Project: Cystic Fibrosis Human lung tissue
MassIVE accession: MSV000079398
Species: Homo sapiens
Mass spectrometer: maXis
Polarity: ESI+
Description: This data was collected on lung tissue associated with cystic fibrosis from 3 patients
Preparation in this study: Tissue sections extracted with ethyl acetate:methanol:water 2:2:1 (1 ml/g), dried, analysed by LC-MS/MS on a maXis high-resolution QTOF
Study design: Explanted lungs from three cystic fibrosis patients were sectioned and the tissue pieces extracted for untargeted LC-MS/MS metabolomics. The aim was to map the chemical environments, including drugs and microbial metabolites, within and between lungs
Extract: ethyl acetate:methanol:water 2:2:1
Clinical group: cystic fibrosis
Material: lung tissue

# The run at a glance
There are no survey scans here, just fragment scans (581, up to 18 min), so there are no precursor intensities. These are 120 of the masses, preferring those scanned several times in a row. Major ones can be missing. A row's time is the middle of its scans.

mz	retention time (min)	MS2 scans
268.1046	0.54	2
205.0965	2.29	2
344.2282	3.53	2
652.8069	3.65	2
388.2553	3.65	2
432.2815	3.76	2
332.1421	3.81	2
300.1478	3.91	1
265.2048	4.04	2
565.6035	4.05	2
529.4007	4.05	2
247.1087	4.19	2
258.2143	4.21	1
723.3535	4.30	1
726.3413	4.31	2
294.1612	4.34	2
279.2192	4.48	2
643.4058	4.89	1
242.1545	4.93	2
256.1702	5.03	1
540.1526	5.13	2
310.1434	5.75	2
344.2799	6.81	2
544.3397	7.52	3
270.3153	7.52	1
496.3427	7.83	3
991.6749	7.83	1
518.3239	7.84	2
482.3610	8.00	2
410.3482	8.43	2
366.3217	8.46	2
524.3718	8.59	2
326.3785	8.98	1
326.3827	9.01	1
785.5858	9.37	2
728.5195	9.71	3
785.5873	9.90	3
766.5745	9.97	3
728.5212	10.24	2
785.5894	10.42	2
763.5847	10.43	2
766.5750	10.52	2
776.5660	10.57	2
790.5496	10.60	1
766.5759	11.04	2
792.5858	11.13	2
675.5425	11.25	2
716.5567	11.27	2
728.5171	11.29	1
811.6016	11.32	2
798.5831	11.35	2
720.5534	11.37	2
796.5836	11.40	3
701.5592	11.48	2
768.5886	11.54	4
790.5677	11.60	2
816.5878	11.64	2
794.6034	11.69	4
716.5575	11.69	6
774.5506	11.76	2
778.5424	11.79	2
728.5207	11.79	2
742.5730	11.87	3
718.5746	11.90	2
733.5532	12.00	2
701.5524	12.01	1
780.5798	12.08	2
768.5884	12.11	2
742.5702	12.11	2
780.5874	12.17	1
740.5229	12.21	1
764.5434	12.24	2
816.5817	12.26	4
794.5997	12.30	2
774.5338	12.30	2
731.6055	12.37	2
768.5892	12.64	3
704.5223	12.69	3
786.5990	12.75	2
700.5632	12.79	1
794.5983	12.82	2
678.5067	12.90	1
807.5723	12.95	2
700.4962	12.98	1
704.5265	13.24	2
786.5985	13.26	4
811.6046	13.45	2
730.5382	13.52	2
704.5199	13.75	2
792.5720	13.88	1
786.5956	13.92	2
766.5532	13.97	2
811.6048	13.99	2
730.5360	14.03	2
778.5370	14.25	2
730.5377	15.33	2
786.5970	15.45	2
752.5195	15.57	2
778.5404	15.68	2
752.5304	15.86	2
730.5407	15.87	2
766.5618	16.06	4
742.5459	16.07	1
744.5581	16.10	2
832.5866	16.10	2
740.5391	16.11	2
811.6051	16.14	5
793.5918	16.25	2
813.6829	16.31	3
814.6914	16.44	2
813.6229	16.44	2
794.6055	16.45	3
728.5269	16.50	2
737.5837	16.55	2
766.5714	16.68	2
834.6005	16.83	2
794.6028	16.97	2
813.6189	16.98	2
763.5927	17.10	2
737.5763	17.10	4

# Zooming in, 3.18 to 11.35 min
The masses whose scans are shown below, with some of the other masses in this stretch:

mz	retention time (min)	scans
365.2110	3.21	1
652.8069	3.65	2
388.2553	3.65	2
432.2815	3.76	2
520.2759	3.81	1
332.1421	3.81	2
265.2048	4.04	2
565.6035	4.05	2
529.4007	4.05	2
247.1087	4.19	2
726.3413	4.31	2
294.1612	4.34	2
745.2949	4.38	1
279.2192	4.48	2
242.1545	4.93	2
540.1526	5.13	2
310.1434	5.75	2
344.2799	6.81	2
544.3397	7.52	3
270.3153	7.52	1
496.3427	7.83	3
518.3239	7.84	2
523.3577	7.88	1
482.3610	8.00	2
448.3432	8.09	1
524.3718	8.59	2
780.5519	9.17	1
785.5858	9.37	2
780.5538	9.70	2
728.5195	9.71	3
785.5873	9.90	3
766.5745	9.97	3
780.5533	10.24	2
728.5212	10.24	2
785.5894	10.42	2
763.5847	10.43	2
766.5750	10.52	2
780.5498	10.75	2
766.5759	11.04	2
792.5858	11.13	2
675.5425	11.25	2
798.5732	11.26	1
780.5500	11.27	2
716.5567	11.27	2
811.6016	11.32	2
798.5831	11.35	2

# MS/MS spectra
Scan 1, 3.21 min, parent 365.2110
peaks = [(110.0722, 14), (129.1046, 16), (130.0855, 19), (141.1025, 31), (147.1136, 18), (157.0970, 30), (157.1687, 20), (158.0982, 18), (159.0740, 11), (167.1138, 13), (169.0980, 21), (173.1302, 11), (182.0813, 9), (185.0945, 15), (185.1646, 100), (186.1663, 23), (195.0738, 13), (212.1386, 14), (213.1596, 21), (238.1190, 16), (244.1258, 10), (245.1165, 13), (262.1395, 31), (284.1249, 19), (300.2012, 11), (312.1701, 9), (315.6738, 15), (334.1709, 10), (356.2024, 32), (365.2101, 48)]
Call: Mass differences fit CH5N to 334.1709. Small ions: 157.1687 C9H21N2+.

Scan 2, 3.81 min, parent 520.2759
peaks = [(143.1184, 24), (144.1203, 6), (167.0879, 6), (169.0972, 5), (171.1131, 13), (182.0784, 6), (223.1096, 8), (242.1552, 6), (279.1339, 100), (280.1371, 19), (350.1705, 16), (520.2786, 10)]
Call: Best ion formula, uncertain: C25H38N5O7+.
Peak assignments: 520.2786 C25H38N5O7+ precursor; 279.1339 C14H19N2O4+; 242.1552 C16H20NO+; 182.0784 C4H12N3O5+; 171.1131 C8H15N2O2+; 169.0972 C8H13N2O2+; 143.1184 C7H15N2O+

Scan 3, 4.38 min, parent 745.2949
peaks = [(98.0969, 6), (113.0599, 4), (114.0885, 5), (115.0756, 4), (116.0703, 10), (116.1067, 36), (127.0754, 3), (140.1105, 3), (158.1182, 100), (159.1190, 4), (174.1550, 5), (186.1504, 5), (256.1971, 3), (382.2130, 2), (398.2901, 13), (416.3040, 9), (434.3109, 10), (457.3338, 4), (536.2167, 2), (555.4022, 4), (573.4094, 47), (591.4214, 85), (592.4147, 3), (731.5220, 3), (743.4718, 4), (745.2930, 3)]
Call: Small ions: 116.0703 C5H10NO2+, 98.0969 C6H12N+.

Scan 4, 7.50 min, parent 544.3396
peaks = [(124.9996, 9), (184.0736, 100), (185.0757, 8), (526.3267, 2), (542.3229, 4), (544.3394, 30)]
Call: A weak lead: LPC 20:4, C28H50NO7P, [M+H]+.

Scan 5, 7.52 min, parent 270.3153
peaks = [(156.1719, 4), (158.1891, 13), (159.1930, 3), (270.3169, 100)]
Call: Tentatively Dimethyldioctylammonium, CCCCCCCC[N+](C)(C)CCCCCCCC (C18H40N, [M]+). Likely class: Organonitrogen compounds. A better scan would help confirm this.
Possible structures for C18H40N [M]+ (probability): Dimethyldioctylammonium, CCCCCCCC[N+](C)(C)CCCCCCCC 57%; not listed 43%
Peak assignments: 270.3169 C18H40N+ precursor; 158.1891 C10H24N+

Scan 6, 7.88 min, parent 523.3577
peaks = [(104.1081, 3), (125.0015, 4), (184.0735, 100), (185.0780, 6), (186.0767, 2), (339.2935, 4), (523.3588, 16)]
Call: Composition C26H53NO7P+; not identified further. Likely class: Glycerophospholipids. The selected precursor is its M+1 isotope peak.

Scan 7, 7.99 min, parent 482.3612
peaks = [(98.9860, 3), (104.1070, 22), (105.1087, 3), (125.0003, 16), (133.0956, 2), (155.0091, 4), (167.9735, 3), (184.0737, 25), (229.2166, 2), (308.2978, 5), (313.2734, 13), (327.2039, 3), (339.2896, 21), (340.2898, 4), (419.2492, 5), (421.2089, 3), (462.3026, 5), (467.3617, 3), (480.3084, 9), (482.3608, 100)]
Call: A weak lead: LPC O-16:0, C24H52NO6P, [M+H]+.
Peak assignments: 482.3608 C24H53NO6P+ precursor; 339.2896 C21H39O3+; 313.2734 C19H37O3+; 229.2166 C14H29O2+; 155.0091 C3H8O5P+; 104.1070 C5H14NO+; 98.9860 H4O4P+

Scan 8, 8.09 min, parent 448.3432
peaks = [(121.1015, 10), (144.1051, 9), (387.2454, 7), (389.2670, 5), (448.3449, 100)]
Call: Best ion formula, uncertain: C27H46NO4+.

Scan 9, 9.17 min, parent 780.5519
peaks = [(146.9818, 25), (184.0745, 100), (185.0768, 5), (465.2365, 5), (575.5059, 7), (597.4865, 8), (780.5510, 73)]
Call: Best ion formula, uncertain: C42H80NNaO8P+. Likely class: Glycerophospholipids.
Peak assignments: 780.5510 C42H80NNaO8P+ precursor; 465.2365 C23H39NaO6P+; 146.9818 C2H5NaO4P+

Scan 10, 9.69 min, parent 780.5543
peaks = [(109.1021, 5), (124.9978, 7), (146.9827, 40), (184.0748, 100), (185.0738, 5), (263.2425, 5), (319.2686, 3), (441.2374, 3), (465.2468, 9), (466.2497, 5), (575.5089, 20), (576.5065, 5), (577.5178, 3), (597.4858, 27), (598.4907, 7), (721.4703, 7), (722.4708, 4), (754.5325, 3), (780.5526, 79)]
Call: Best ion formula, uncertain: C42H80NNaO8P+. Likely class: Glycerophospholipids.
Peak assignments: 780.5526 C42H80NNaO8P+ precursor; 722.4708 C38H70NNaO8P+ (C4H10 lost); 575.5089 C37H67O4+; 466.2497 C19H42NNaO8P+; 109.1021 C8H13+

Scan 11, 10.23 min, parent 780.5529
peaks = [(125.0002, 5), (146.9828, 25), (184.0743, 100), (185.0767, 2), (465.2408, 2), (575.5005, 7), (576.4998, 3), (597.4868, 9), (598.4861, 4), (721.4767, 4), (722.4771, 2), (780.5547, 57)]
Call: Best ion formula, uncertain: C42H80NNaO8P+. Likely class: Glycerophospholipids.

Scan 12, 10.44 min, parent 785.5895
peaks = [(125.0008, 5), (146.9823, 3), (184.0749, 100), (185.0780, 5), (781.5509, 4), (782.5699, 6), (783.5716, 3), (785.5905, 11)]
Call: A weak lead: PC 36:3, C44H82NO8P, [M+H]+. The selected precursor is its M+1 isotope peak.

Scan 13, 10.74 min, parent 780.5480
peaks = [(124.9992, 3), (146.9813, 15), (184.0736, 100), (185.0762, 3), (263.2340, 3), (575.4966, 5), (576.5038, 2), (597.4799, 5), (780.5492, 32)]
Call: Best ion formula, uncertain: C42H80NNaO8P+. Likely class: Glycerophospholipids.
Peak assignments: 780.5492 C42H80NNaO8P+ precursor; 146.9813 C2H5NaO4P+

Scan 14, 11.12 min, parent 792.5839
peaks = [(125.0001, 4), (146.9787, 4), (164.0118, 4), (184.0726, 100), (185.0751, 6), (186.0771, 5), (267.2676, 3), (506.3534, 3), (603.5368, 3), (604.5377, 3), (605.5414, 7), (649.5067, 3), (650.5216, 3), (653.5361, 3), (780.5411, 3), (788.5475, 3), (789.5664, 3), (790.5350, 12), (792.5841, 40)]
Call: Best ion formula, uncertain: C46H83NO7P+. A better scan would help confirm this.

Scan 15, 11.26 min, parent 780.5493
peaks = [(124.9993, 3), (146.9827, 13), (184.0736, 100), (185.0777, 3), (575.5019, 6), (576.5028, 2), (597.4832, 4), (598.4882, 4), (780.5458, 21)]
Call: Best ion formula, uncertain: C42H80NNaO8P+. Likely class: Glycerophospholipids.

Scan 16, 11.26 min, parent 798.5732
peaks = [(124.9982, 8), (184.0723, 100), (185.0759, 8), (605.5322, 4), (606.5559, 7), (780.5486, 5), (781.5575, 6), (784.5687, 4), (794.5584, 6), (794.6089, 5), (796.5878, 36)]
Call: Best ion formula, uncertain: C44H81NO9P+. A better scan would help confirm this.
Peak assignments: 780.5486 C44H79NO8P+ (H2O lost)

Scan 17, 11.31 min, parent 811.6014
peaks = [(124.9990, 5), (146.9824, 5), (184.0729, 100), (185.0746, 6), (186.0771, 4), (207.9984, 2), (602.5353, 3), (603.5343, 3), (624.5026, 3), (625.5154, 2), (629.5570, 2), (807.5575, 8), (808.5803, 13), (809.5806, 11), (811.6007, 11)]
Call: A weak lead: PC 38:4, C46H84NO8P, [M+H]+. The selected precursor is its M+1 isotope peak.

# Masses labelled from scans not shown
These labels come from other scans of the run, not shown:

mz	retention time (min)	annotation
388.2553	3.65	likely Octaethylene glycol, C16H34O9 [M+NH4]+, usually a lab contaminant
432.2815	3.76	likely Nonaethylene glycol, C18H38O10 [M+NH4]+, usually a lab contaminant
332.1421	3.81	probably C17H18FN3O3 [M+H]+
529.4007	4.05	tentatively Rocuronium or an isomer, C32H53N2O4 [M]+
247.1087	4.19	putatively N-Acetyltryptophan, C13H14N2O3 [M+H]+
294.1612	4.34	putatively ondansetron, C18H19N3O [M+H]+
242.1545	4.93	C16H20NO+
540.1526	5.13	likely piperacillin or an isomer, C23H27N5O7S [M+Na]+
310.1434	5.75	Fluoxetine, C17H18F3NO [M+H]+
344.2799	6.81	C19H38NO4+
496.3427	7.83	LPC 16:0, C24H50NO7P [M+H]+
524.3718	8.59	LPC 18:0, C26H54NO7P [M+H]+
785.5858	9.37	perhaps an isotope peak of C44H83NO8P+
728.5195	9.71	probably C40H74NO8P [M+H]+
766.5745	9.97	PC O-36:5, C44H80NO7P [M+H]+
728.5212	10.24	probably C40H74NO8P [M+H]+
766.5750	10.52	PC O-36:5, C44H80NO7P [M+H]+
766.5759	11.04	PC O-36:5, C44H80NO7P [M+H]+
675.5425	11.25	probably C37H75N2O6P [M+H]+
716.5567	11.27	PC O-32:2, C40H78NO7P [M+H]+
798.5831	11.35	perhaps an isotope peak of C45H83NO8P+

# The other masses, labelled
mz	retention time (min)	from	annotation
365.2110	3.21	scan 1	not assigned
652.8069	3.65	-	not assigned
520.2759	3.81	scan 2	tentatively C25H38N5O7+
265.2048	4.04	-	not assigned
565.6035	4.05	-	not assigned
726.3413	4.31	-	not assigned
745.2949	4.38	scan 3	not assigned
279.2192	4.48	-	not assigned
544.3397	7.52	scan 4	tentatively LPC 20:4, C28H50NO7P [M+H]+
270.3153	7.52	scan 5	tentatively Dimethyldioctylammonium, C18H40N [M]+, usually a lab contaminant
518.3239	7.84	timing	probably [M+Na]+ of the molecule that gives 496.3427 (LPC 16:0)
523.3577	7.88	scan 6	perhaps an isotope peak of C26H53NO7P+
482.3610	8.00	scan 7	tentatively LPC O-16:0, C24H52NO6P [M+H]+
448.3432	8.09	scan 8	tentatively C27H46NO4+
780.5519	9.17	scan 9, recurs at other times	tentatively C42H80NNaO8P+ (perhaps background, or a peak's tail)
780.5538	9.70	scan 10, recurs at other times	tentatively C42H80NNaO8P+ (perhaps background, or a peak's tail)
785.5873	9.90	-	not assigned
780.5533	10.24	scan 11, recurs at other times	tentatively C42H80NNaO8P+ (perhaps background, or a peak's tail)
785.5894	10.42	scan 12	perhaps an isotope peak of C44H83NO8P+
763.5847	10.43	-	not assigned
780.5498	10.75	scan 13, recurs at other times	tentatively C42H80NNaO8P+ (perhaps background, or a peak's tail)
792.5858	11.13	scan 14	tentatively C46H83NO7P+
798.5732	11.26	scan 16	tentatively C44H81NO9P+
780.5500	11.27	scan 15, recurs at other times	tentatively C42H80NNaO8P+ (perhaps background, or a peak's tail)
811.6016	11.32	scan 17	perhaps an isotope peak of C46H85NO8P+

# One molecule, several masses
- At 7.83 min, 2 masses probably come from one molecule, LPC 16:0 (C24H50NO7P): 496.3427 [M+H]+ and 518.3239 [M+Na]+.